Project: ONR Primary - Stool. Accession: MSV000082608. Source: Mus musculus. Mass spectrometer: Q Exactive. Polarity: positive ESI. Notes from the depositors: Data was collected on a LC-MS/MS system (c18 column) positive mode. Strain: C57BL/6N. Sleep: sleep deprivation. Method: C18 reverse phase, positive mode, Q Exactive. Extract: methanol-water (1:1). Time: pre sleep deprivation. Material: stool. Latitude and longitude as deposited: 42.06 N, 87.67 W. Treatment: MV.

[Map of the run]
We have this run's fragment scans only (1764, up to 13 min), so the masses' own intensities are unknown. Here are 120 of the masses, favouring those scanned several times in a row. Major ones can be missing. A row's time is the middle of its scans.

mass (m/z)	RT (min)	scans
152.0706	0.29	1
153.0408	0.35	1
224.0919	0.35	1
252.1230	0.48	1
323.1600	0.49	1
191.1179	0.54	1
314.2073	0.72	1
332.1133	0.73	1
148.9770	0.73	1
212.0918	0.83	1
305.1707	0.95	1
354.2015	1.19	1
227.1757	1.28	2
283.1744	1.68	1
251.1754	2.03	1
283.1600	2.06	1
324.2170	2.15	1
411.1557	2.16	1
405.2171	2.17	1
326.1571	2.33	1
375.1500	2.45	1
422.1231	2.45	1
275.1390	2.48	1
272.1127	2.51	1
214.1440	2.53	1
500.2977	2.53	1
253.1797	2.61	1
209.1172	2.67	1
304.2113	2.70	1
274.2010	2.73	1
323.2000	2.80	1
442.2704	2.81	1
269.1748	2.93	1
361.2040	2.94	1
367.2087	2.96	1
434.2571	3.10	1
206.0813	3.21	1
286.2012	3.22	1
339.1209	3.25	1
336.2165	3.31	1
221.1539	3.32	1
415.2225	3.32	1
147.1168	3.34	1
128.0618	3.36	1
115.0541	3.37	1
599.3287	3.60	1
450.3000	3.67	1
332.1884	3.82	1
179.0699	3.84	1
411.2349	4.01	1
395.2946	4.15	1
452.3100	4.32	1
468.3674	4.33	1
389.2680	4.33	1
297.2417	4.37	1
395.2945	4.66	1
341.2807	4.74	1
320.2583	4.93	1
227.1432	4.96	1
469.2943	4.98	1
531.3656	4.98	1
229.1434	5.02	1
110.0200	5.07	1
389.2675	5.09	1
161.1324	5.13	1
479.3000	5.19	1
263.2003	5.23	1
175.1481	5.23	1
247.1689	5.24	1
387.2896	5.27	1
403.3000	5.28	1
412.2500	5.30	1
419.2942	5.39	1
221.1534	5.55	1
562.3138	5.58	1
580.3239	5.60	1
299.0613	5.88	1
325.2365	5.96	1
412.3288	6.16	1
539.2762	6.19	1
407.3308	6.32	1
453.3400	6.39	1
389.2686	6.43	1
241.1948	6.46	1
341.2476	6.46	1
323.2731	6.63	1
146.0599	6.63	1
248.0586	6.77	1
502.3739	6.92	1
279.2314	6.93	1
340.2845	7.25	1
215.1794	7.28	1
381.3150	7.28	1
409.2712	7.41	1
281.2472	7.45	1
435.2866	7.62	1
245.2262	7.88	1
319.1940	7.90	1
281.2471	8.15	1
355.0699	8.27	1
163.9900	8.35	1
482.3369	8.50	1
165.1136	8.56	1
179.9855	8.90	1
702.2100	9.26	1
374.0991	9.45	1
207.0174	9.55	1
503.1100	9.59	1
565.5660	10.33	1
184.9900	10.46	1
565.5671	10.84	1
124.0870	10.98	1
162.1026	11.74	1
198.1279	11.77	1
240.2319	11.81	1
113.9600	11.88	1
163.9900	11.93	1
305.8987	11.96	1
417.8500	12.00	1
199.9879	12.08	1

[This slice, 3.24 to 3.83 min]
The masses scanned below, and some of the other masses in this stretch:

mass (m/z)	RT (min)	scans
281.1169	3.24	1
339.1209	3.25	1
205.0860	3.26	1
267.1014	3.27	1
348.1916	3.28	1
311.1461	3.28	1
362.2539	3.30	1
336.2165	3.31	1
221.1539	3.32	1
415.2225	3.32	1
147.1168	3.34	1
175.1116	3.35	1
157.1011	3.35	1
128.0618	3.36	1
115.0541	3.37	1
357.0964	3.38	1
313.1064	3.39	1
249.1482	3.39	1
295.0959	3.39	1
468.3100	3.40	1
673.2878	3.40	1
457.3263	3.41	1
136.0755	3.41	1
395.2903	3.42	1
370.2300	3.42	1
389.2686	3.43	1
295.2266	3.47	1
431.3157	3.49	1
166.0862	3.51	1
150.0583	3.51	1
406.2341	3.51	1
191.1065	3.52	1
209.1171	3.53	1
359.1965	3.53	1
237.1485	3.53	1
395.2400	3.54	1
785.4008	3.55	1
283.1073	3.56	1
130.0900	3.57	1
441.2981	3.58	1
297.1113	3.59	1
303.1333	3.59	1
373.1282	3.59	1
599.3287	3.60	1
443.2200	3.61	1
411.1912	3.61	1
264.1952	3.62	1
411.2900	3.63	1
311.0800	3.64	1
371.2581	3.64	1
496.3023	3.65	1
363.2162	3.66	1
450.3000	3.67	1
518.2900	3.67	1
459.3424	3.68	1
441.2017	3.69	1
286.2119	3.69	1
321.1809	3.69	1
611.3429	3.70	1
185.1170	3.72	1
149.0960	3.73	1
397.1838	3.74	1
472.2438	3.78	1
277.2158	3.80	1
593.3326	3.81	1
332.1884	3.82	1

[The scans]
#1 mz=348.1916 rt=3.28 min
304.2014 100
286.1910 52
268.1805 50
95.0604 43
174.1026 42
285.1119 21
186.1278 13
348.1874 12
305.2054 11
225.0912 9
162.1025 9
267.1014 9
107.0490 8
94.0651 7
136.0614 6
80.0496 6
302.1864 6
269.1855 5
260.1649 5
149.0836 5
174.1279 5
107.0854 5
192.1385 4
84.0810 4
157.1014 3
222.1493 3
Level 4: C18H25N3O4 | [M+H]+.
Assigned peaks: m/z 80.0496 C5H6N+; m/z 94.0651 C6H8N+; m/z 95.0604 C5H7N2+; m/z 107.0490 C7H7O+; m/z 107.0854 C8H11+; m/z 136.0614 C4H10NO4+; m/z 162.1025 C9H12N3+; m/z 174.1026 C10H12N3+; m/z 174.1279 C12H16N+; m/z 186.1278 C13H16N+; m/z 225.0912 C15H13O2+; m/z 260.1649 C16H22NO2+ (C2H4N2O2 lost); m/z 268.1805 C17H22N3+ (CH4O4 lost); m/z 286.1910 C17H24N3O+ (CH2O3 lost); m/z 302.1864 C17H24N3O2+ (CH2O2 lost); m/z 304.2014 C17H26N3O2+ (CO2 lost)

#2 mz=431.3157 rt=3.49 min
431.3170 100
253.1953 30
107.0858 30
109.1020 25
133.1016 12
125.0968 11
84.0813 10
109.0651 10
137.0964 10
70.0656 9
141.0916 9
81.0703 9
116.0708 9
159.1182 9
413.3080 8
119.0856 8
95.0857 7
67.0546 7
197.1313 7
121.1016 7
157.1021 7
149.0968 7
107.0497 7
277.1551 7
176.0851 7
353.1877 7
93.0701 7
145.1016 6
Small ions: 149.0968 C10H13O+, 145.1016 C11H13+, 141.0916 C8H13O2+, 137.0964 C9H13O+, 133.1016 C10H13+, 125.0968 C8H13O+, 121.1016 C9H13+, 119.0856 C9H11+, 116.0708 C5H10NO2+, 109.0651 C7H9O+, 107.0858 C8H11+, 107.0497 C7H7O+, 95.0857 C7H11+, 93.0701 C7H9+, 84.0813 C5H10N+, 81.0703 C6H9+, 70.0656 C4H8N+, 67.0546 C5H7+. Commonly read as 84.0813 (lysine or pipecolate immonium), 70.0656 (proline immonium), though other structures fit.

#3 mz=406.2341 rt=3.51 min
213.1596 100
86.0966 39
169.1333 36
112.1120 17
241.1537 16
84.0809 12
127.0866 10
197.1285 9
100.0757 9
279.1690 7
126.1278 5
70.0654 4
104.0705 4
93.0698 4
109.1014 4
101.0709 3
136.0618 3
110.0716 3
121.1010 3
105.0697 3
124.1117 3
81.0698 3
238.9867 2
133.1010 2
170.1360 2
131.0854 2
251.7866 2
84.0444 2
C21H32N3O5+; most likely C21H31N3O5 as [M+H]+. No structure assigned. Estimated probability 0.94.
Assigned peaks: m/z 70.0654 C4H8N+; m/z 84.0809 C5H10N+; m/z 86.0966 C5H12N+; m/z 100.0757 C5H10NO+; m/z 112.1120 C7H14N+; m/z 126.1278 C8H16N+; m/z 127.0866 C6H11N2O+; m/z 169.1333 C9H17N2O+; m/z 197.1285 C10H17N2O2+; m/z 213.1596 C11H21N2O2+; m/z 241.1537 C12H21N2O3+; m/z 279.1690 C15H23N2O3+

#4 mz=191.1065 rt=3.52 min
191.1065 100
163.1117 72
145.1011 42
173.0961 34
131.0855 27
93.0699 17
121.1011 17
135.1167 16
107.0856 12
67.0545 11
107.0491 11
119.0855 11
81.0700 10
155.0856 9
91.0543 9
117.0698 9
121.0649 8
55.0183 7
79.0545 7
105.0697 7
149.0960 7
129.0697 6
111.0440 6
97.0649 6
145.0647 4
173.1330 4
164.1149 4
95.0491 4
The ion is C12H15O2+. Estimated probability 1.00.
Assigned peaks: m/z 55.0183 C3H3O+; m/z 67.0545 C5H7+; m/z 79.0545 C6H7+; m/z 81.0700 C6H9+; m/z 91.0543 C7H7+; m/z 93.0699 C7H9+ (C5H6O2 lost); m/z 95.0491 C6H7O+ (C6H8O lost); m/z 97.0649 C6H9O+ (C6H6O lost); m/z 105.0697 C8H9+ (C4H6O2 lost); m/z 107.0491 C7H7O+ (C5H8O lost); m/z 107.0856 C8H11+ (C4H4O2 lost); m/z 111.0440 C6H7O2+ (C6H8 lost); m/z 117.0698 C9H9+ (C3H6O2 lost); m/z 119.0855 C9H11+ (C3H4O2 lost); m/z 121.0649 C8H9O+ (C4H6O lost); m/z 121.1011 C9H13+ (C3H2O2 lost); m/z 129.0697 C10H9+ (C2H6O2 lost); m/z 131.0855 C10H11+ (C2H4O2 lost); m/z 135.1167 C10H15+ (C2O2 lost); m/z 145.0647 C10H9O+ (C2H6O lost); m/z 145.1011 C11H13+ (CH2O2 lost); m/z 149.0960 C10H13O+ (C2H2O lost); m/z 155.0856 C12H11+ (2 H2O lost); m/z 163.1117 C11H15O+ (CO lost); m/z 173.0961 C12H13O+ (H2O lost); m/z 191.1065 C12H15O2+ precursor

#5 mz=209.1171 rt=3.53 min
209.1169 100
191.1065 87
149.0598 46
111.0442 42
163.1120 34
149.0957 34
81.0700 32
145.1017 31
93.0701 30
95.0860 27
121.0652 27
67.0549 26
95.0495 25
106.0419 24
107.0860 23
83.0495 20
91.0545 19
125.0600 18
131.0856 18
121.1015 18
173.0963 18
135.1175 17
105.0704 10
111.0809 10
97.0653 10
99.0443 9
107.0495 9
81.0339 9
The ion is C12H17O3+. Estimated probability 1.00.
Assigned peaks: m/z 67.0549 C5H7+; m/z 81.0339 C5H5O+; m/z 81.0700 C6H9+; m/z 83.0495 C5H7O+; m/z 91.0545 C7H7+; m/z 93.0701 C7H9+; m/z 95.0495 C6H7O+; m/z 95.0860 C7H11+; m/z 97.0653 C6H9O+; m/z 99.0443 C5H7O2+; m/z 105.0704 C8H9+; m/z 106.0419 C7H6O+•; m/z 107.0495 C7H7O+; m/z 107.0860 C8H11+; m/z 111.0442 C6H7O2+ (C6H10O lost); m/z 111.0809 C7H11O+ (C5H6O2 lost); m/z 121.0652 C8H9O+ (C4H8O2 lost); m/z 121.1015 C9H13+ (C3H4O3 lost); m/z 125.0600 C7H9O2+ (C5H8O lost); m/z 131.0856 C10H11+ (C2H6O3 lost); m/z 135.1175 C10H15+ (C2H2O3 lost); m/z 145.1017 C11H13+ (CH2O2 + H2O lost); m/z 149.0598 C9H9O2+ (C3H8O lost); m/z 149.0957 C10H13O+ (C2H4O2 lost); m/z 163.1120 C11H15O+ (CH2O2 lost); m/z 173.0963 C12H13O+ (2 H2O lost); m/z 191.1065 C12H15O2+ (H2O lost); m/z 209.1169 C12H17O3+ precursor

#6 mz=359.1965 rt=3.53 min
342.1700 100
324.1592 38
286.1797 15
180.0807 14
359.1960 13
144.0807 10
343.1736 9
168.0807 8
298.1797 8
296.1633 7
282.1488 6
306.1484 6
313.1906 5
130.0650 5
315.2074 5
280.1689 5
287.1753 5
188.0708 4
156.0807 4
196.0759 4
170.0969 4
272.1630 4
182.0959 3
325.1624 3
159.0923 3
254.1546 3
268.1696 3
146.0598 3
C20H27N2O4+; most likely C20H26N2O4 as [M+H]+. No structure assigned. Estimated probability 0.90.
Assigned peaks: m/z 130.0650 C9H8N+; m/z 144.0807 C10H10N+; m/z 168.0807 C12H10N+; m/z 180.0807 C13H10N+; m/z 188.0708 C11H10NO2+; m/z 280.1689 C19H22NO+ (CH5NO3 lost); m/z 282.1488 C18H20NO2+ (C2H7NO2 lost); m/z 286.1797 C18H24NO2+ (C2H3NO2 lost); m/z 287.1753 C17H23N2O2+ (C3H4O2 lost); m/z 296.1633 C19H22NO2+ (CH5NO2 lost); m/z 298.1797 C19H24NO2+ (CH3NO2 lost); m/z 306.1484 C20H20NO2+ (2 H2O + NH3 lost); m/z 313.1906 C19H25N2O2+ (CH2O2 lost); m/z 315.2074 C19H27N2O2+ (CO2 lost); m/z 324.1592 C20H22NO3+ (H2O + NH3 lost); m/z 342.1700 C20H24NO4+ (NH3 lost); m/z 359.1960 C20H27N2O4+ precursor
Structure candidates for C20H26N2O4 [M+H]+, most likely first: 0.17 O=C(O)CCCCCCCC1NC(C(=O)O)Cc2c1[nH]c1ccccc21 (in silico); 0.83 not listed

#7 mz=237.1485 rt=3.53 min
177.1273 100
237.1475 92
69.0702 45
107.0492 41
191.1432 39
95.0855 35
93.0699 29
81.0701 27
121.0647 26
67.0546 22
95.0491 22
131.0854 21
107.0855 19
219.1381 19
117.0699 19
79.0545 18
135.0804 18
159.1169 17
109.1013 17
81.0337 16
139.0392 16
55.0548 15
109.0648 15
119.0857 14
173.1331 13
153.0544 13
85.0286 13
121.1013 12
The ion is C14H21O3+. Estimated probability 1.00.
Assigned peaks: m/z 55.0548 C4H7+; m/z 67.0546 C5H7+; m/z 69.0702 C5H9+; m/z 79.0545 C6H7+; m/z 81.0337 C5H5O+; m/z 81.0701 C6H9+; m/z 85.0286 C4H5O2+; m/z 93.0699 C7H9+; m/z 95.0491 C6H7O+; m/z 95.0855 C7H11+; m/z 107.0492 C7H7O+; m/z 107.0855 C8H11+; m/z 109.0648 C7H9O+; m/z 109.1013 C8H13+; m/z 117.0699 C9H9+; m/z 119.0857 C9H11+; m/z 121.0647 C8H9O+; m/z 121.1013 C9H13+; m/z 131.0854 C10H11+; m/z 135.0804 C9H11O+; m/z 139.0392 C7H7O3+ (C7H14 lost); m/z 153.0544 C8H9O3+ (C6H12 lost); m/z 159.1169 C12H15+ (C2H6O3 lost); m/z 173.1331 C13H17+ (CH2O2 + H2O lost); m/z 177.1273 C12H17O+ (C2H4O2 lost); m/z 191.1432 C13H19O+ (CH2O2 lost); m/z 219.1381 C14H19O2+ (H2O lost); m/z 237.1475 C14H21O3+ precursor

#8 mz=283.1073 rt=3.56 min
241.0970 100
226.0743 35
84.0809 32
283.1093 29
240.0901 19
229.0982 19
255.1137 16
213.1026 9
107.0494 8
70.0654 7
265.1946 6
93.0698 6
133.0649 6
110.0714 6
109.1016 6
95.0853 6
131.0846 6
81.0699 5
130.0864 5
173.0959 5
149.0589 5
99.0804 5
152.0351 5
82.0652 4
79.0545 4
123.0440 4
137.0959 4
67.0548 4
Tentative composition C16H15N2O3+. Estimated probability 0.67.
Assigned peaks: m/z 70.0654 C4H8N+; m/z 79.0545 C6H7+; m/z 81.0699 C6H9+; m/z 82.0652 C5H8N+; m/z 93.0698 C7H9+; m/z 107.0494 C7H7O+; m/z 123.0440 C7H7O2+; m/z 131.0846 C10H11+; m/z 133.0649 C9H9O+; m/z 149.0589 C9H9O2+; m/z 152.0351 C7H6NO3+; m/z 173.0959 C12H13O+; m/z 213.1026 C13H13N2O+ (C3H2O2 lost); m/z 226.0743 C13H10N2O2+•; m/z 229.0982 C13H13N2O2+ (C3H2O lost); m/z 240.0901 C14H12N2O2+•; m/z 241.0970 C14H13N2O2+ (C2H2O lost); m/z 255.1137 C15H15N2O2+ (CO lost); m/z 283.1093 C16H15N2O3+ precursor
Structure candidates for C16H16N2O4 [M+H-H2O]+, most likely first: 0.16 COc1cccc2c1[nH]c1c(CCC(=O)O)ncc(OC)c12 (in silico); 0.84 not listed

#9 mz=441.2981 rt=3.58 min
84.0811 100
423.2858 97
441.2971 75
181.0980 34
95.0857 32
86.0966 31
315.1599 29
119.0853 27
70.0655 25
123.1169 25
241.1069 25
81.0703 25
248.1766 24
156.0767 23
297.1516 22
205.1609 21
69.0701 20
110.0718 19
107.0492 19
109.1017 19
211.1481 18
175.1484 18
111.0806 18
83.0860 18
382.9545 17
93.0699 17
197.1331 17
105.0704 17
Small ions: 156.0767 C6H10N3O2+, 123.1169 C9H15+, 119.0853 C9H11+, 111.0806 C7H11O+, 109.1017 C8H13+, 107.0492 C7H7O+, 105.0704 C8H9+, 95.0857 C7H11+, 93.0699 C7H9+, 86.0966 C5H12N+, 84.0811 C5H10N+, 83.0860 C6H11+, 81.0703 C6H9+, 70.0655 C4H8N+, 69.0701 C5H9+. Commonly read as 86.0966 (leucine or isoleucine immonium), 84.0811 (lysine or pipecolate immonium), 70.0655 (proline immonium), though other structures fit.

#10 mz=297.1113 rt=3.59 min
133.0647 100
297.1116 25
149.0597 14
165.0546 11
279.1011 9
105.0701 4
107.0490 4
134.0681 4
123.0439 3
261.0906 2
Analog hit: Enterolactone | O=C1OCC(Cc2cccc(O)c2)C1Cc1cccc(O)c1 | [M+H-H2O]+ | delta +15.9949 | +O. Ion formula C18H17O4+. Likely change: an extra oxygen (hydroxylated or oxidized form).
Assigned peaks: m/z 105.0701 C8H9+; m/z 107.0490 C7H7O+; m/z 123.0439 C7H7O2+; m/z 133.0647 C9H9O+; m/z 149.0597 C9H9O2+; m/z 165.0546 C9H9O3+; m/z 261.0906 C18H13O2+ (2 H2O lost); m/z 279.1011 C18H15O3+ (H2O lost); m/z 297.1116 C18H17O4+ precursor

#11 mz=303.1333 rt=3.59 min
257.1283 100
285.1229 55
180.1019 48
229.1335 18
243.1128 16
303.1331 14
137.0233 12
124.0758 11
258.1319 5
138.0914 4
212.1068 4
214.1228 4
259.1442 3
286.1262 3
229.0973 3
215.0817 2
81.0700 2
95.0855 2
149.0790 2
C16H19N2O4+; most likely C16H18N2O4 as [M+H]+. No structure assigned. Estimated probability 0.92.
Assigned peaks: m/z 124.0758 C7H10NO+; m/z 137.0233 C7H5O3+; m/z 138.0914 C8H12NO+; m/z 180.1019 C10H14NO2+; m/z 229.1335 C14H17N2O+ (C2H2O3 lost); m/z 243.1128 C14H15N2O2+ (C2H4O2 lost); m/z 257.1283 C15H17N2O2+ (CH2O2 lost); m/z 285.1229 C16H17N2O3+ (H2O lost); m/z 303.1331 C16H19N2O4+ precursor
Structure candidates for C16H18N2O4 [M+H]+, most likely first: 0.17 C=CC1=C(C)C(=CC2=C(C)C(CCC(=O)O)C(=O)N2)NC1=O; 0.83 not listed

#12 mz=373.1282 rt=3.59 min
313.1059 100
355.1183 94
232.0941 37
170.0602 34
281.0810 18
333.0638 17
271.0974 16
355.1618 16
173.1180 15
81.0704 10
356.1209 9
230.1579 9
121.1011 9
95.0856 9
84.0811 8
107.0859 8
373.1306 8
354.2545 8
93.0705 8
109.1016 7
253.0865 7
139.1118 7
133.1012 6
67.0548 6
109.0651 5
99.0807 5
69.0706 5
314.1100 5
Tentative composition C20H21O7+. Estimated probability 0.66.
Assigned peaks: m/z 67.0548 C5H7+; m/z 69.0706 C5H9+; m/z 81.0704 C6H9+; m/z 93.0705 C7H9+; m/z 95.0856 C7H11+; m/z 99.0807 C6H11O+; m/z 107.0859 C8H11+; m/z 109.0651 C7H9O+; m/z 109.1016 C8H13+; m/z 121.1011 C9H13+; m/z 133.1012 C10H13+; m/z 139.1118 C9H15O+; m/z 253.0865 C16H13O3+; m/z 271.0974 C16H15O4+; m/z 281.0810 C17H13O4+ (C3H8O3 lost); m/z 313.1059 C18H17O5+ (C2H4O2 lost); m/z 355.1183 C20H19O6+ (H2O lost); m/z 373.1306 C20H21O7+ precursor

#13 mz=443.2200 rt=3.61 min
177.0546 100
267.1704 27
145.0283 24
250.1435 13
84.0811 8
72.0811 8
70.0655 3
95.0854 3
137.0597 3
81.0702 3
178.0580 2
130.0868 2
The ion is C24H31N2O6+. Estimated probability 0.95. Class: Cinnamic acids and derivatives.
Assigned peaks: m/z 72.0811 C4H10N+; m/z 84.0811 C5H10N+; m/z 145.0283 C9H5O2+; m/z 177.0546 C10H9O3+; m/z 250.1435 C14H20NO3+; m/z 267.1704 C14H23N2O3+

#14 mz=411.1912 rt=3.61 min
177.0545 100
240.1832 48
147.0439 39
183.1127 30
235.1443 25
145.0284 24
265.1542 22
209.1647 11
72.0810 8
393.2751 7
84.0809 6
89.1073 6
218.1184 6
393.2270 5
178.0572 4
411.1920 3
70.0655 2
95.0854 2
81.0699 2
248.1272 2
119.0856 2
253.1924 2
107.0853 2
C23H27N2O5+; most likely C23H26N2O5 as [M+H]+. No structure assigned. Estimated probability 0.98.
Assigned peaks: m/z 72.0810 C4H10N+; m/z 84.0809 C5H10N+; m/z 89.1073 C4H13N2+; m/z 145.0284 C9H5O2+; m/z 147.0439 C9H7O2+; m/z 177.0545 C10H9O3+; m/z 183.1127 C9H15N2O2+; m/z 209.1647 C12H21N2O+; m/z 218.1184 C13H16NO2+; m/z 235.1443 C13H19N2O2+; m/z 265.1542 C14H21N2O3+; m/z 411.1920 C23H27N2O5+ precursor
Structure candidates for C23H26N2O5 [M+H]+, most likely first: 0.44 COc1cc(C=CC(=O)NCCCCNC(=O)C=Cc2ccc(O)cc2)ccc1O; 0.04 Coumaroyl feruloylputrescine, COc1cc(C=CC(=O)N(CCCCN)C(=O)C=Cc2ccc(O)cc2)ccc1O; 0.52 not listed

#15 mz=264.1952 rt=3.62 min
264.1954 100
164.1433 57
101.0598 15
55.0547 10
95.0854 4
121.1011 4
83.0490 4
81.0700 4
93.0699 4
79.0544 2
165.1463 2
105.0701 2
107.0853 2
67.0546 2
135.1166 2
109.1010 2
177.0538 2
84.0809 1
The ion is C16H26NO2+. Estimated probability 0.99.
Assigned peaks: m/z 55.0547 C4H7+; m/z 81.0700 C6H9+; m/z 83.0490 C5H7O+; m/z 93.0699 C7H9+; m/z 95.0854 C7H11+; m/z 101.0598 C5H9O2+; m/z 121.1011 C9H13+; m/z 164.1433 C11H18N+; m/z 264.1954 C16H26NO2+ precursor

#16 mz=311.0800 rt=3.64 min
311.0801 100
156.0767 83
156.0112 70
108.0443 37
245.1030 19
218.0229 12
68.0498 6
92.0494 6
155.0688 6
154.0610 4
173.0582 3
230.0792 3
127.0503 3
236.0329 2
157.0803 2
Putatively Sulfadimethoxine (C12H14N4O4S, [M+H]+): COc1cc(NS(=O)(=O)c2ccc(N)cc2)nc(OC)n1 Ambiguous: Sulfadoxine (COc1ncnc(NS(=O)(=O)c2ccc(N)cc2)c1OC) fits too.
Assigned peaks: m/z 92.0494 C6H6N+; m/z 108.0443 C6H6NO+; m/z 127.0503 C5H7N2O2+; m/z 154.0610 C6H8N3O2+; m/z 156.0112 C6H6NO2S+; m/z 156.0767 C6H10N3O2+; m/z 218.0229 C6H8N3O4S+ (C6H7N lost); m/z 245.1030 C12H13N4O2+ (H2O2S lost); m/z 311.0801 C12H15N4O4S+ precursor

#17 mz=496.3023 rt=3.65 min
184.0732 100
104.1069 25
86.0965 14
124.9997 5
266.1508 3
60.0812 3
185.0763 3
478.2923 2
[M+H]+ of PC 15:0, C23H46NO8P. Estimated probability 0.95.
Assigned peaks: m/z 86.0965 C5H12N+; m/z 104.1069 C5H14NO+; m/z 124.9997 C2H6O4P+; m/z 184.0732 C5H15NO4P+

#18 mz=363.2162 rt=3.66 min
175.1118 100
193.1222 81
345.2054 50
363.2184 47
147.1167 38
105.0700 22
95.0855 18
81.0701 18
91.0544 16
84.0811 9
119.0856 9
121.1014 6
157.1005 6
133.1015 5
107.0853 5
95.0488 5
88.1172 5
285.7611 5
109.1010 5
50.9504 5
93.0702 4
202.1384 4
The ion is C21H31O5+. Estimated probability 1.00.
Assigned peaks: m/z 81.0701 C6H9+; m/z 91.0544 C7H7+; m/z 93.0702 C7H9+; m/z 95.0488 C6H7O+; m/z 95.0855 C7H11+; m/z 105.0700 C8H9+; m/z 107.0853 C8H11+; m/z 109.1010 C8H13+; m/z 119.0856 C9H11+; m/z 121.1014 C9H13+; m/z 133.1015 C10H13+; m/z 147.1167 C11H15+; m/z 157.1005 C12H13+; m/z 175.1118 C12H15O+; m/z 193.1222 C12H17O2+; m/z 345.2054 C21H29O4+ (H2O lost); m/z 363.2184 C21H31O5+ precursor
Structure candidates for C21H30O5 [M+H]+, most likely first: 0.12 Poststerone, CC(=O)C1CCC2(O)C3=CC(=O)C4CC(O)C(O)CC4(C)C3CCC12C; 0.11 Chaetopenoid D, CCC(C=CC=CC(=O)OC1C=CC2=CC(O)C(O)CC2(C)C1C)CO; 0.77 not listed

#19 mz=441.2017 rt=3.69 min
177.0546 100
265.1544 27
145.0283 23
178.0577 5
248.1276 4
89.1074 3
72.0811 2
[M+H]+, C24H28N2O6, COc1cc(C=CC(=O)NCCCCNC(=O)C=Cc2ccc(O)c(OC)c2)ccc1O, Diferuloyl putrescine [level 2] Stereochemistry is not determined.
Assigned peaks: m/z 145.0283 C9H5O2+; m/z 177.0546 C10H9O3+ feruloyl acylium; m/z 248.1276 C14H18NO3+; m/z 265.1544 C14H21N2O3+

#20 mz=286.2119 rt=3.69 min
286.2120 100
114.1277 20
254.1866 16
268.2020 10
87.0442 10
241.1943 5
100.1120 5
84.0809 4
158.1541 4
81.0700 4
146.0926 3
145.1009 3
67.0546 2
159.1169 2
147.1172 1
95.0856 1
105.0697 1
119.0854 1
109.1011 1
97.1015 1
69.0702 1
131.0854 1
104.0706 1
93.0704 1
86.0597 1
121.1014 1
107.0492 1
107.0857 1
C14H28N3O3+ fits the precursor's mass; [M+H]+ of C14H27N3O3. Structure not assigned.
Assigned peaks: m/z 67.0546 C5H7+; m/z 69.0702 C5H9+; m/z 81.0700 C6H9+; m/z 84.0809 C5H10N+; m/z 86.0597 C4H8NO+; m/z 87.0442 C4H7O2+; m/z 93.0704 C7H9+; m/z 95.0856 C7H11+; m/z 97.1015 C7H13+; m/z 100.1120 C6H14N+; m/z 104.0706 C4H10NO2+; m/z 105.0697 C8H9+; m/z 107.0492 C7H7O+; m/z 107.0857 C8H11+; m/z 109.1011 C8H13+; m/z 114.1277 C7H16N+; m/z 119.0854 C9H11+; m/z 121.1014 C9H13+; m/z 131.0854 C10H11+; m/z 145.1009 C11H13+; m/z 146.0926 C5H12N3O2+; m/z 147.1172 C11H15+; m/z 158.1541 C9H20NO+; m/z 159.1169 C12H15+; m/z 254.1866 C13H24N3O2+ (CH4O lost); m/z 268.2020 C14H26N3O2+ (H2O lost); m/z 286.2120 C14H28N3O3+ precursor

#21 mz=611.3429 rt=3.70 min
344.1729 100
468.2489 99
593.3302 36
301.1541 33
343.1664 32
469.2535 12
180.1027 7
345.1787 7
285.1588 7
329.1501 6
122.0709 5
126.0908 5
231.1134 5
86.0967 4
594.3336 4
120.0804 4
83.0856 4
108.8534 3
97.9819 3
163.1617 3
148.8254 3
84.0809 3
C33H47N4O7+; most likely C33H46N4O7 as [M+H]+. No structure assigned. Estimated probability 0.95. Class: Tetrapyrroles and derivatives.
Assigned peaks: m/z 86.0967 C5H12N+; m/z 122.0709 C6H8N3+; m/z 126.0908 C7H12NO+; m/z 180.1027 C10H14NO2+; m/z 231.1134 C13H15N2O2+; m/z 285.1588 C17H21N2O2+; m/z 301.1541 C17H21N2O3+; m/z 329.1501 C18H21N2O4+; m/z 343.1664 C19H23N2O4+; m/z 344.1729 C19H24N2O4+•; m/z 468.2489 C26H34N3O5+

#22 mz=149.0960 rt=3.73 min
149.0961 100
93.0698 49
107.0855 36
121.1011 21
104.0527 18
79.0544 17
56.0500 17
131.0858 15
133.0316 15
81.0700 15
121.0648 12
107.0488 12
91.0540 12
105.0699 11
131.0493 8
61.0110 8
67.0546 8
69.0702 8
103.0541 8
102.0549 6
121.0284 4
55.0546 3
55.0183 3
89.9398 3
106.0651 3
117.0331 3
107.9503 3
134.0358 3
The ion is C10H13O+. Estimated probability 1.00.
Assigned peaks: m/z 55.0183 C3H3O+ (C7H10 lost); m/z 55.0546 C4H7+ (C6H6O lost); m/z 67.0546 C5H7+ (C5H6O lost); m/z 69.0702 C5H9+ (C5H4O lost); m/z 79.0544 C6H7+ (C4H6O lost); m/z 81.0700 C6H9+ (C4H4O lost); m/z 91.0540 C7H7+ (C3H6O lost); m/z 93.0698 C7H9+ (C3H4O lost); m/z 103.0541 C8H7+ (C2H6O lost); m/z 105.0699 C8H9+ (C2H4O lost); m/z 107.0488 C7H7O+ (C3H6 lost); m/z 107.0855 C8H11+ (C2H2O lost); m/z 121.0648 C8H9O+ (C2H4 lost); m/z 121.1011 C9H13+ (CO lost); m/z 131.0858 C10H11+ (H2O lost); m/z 149.0961 C10H13O+ precursor
Structure candidates for C10H14O2 [M+H-H2O]+, most likely first: 0.04 4-cyclohexa-1,5-dien-1-ylbutanoic acid, O=C(O)CCCC1=CCCC=C1; 0.96 not listed

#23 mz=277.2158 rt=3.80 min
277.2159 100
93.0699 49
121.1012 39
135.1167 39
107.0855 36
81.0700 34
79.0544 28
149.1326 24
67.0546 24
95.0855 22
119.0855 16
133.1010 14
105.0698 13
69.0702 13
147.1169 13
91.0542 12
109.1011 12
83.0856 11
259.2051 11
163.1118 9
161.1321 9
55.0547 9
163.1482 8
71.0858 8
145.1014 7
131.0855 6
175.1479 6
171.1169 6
The ion is C18H29O2+. Estimated probability 1.00.
Assigned peaks: m/z 55.0547 C4H7+; m/z 67.0546 C5H7+; m/z 69.0702 C5H9+; m/z 71.0858 C5H11+; m/z 79.0544 C6H7+; m/z 81.0700 C6H9+; m/z 83.0856 C6H11+; m/z 91.0542 C7H7+; m/z 93.0699 C7H9+; m/z 95.0855 C7H11+; m/z 105.0698 C8H9+; m/z 107.0855 C8H11+; m/z 109.1011 C8H13+; m/z 119.0855 C9H11+; m/z 121.1012 C9H13+; m/z 131.0855 C10H11+; m/z 133.1010 C10H13+; m/z 135.1167 C10H15+; m/z 145.1014 C11H13+; m/z 147.1169 C11H15+; m/z 149.1326 C11H17+; m/z 161.1321 C12H17+; m/z 163.1118 C11H15O+; m/z 163.1482 C12H19+; m/z 175.1479 C13H19+; m/z 259.2051 C18H27O+ (H2O lost); m/z 277.2159 C18H29O2+ precursor

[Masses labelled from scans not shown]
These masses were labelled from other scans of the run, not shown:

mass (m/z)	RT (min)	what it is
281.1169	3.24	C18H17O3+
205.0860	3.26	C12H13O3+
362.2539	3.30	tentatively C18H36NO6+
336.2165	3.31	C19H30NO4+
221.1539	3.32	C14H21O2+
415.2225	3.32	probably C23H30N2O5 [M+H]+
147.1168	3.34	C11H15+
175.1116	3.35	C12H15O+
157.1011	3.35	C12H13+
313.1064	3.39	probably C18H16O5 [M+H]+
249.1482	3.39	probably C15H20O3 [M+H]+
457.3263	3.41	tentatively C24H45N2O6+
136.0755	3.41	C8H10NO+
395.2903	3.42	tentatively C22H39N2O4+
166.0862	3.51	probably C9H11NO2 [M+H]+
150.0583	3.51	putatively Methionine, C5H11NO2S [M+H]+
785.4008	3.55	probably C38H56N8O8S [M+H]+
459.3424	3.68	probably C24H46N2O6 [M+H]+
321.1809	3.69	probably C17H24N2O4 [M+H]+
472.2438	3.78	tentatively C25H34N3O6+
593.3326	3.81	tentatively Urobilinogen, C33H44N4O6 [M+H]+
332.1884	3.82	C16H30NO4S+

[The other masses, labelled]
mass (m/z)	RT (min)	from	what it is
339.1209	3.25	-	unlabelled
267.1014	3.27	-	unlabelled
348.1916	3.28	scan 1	probably C18H25N3O4 [M+H]+
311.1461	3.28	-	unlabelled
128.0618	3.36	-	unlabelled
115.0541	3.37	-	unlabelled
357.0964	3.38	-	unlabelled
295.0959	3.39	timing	probably [M+H-H2O]+ of the molecule that gives 313.1064 (C18H16O5)
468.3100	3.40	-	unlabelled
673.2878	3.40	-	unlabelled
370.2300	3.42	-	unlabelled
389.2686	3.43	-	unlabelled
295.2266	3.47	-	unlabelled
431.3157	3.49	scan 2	unlabelled
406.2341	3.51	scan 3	probably C21H31N3O5 [M+H]+
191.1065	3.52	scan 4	C12H15O2+
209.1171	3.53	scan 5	C12H17O3+
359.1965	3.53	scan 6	probably C20H26N2O4 [M+H]+
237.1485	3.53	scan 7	C14H21O3+
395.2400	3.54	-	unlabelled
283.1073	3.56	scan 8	tentatively C16H15N2O3+
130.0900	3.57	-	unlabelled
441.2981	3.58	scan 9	unlabelled
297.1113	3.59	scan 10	C18H17O4+
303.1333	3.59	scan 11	probably C16H18N2O4 [M+H]+
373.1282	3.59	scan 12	tentatively C20H21O7+
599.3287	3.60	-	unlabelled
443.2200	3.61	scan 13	C24H31N2O6+
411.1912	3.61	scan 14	probably C23H26N2O5 [M+H]+
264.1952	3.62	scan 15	C16H26NO2+
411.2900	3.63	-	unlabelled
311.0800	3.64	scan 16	putatively Sulfadimethoxine or an isomer, C12H14N4O4S [M+H]+, often an added standard
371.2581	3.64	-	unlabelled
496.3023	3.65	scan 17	PC 15:0, C23H46NO8P [M+H]+
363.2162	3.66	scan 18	C21H31O5+
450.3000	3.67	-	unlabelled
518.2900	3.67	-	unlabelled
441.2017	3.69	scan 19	putatively Diferuloyl putrescine, C24H28N2O6 [M+H]+
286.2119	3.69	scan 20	probably C14H27N3O3 [M+H]+
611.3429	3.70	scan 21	probably C33H46N4O7 [M+H]+
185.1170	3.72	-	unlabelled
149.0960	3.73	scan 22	C10H13O+
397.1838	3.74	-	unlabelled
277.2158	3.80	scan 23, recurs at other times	C18H29O2+ (perhaps background, or a peak's tail)

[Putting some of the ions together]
- At 3.39 min, 2 masses probably come from one molecule, C18H16O5: 313.1064 [M+H]+ and 295.0959 [M+H-H2O]+.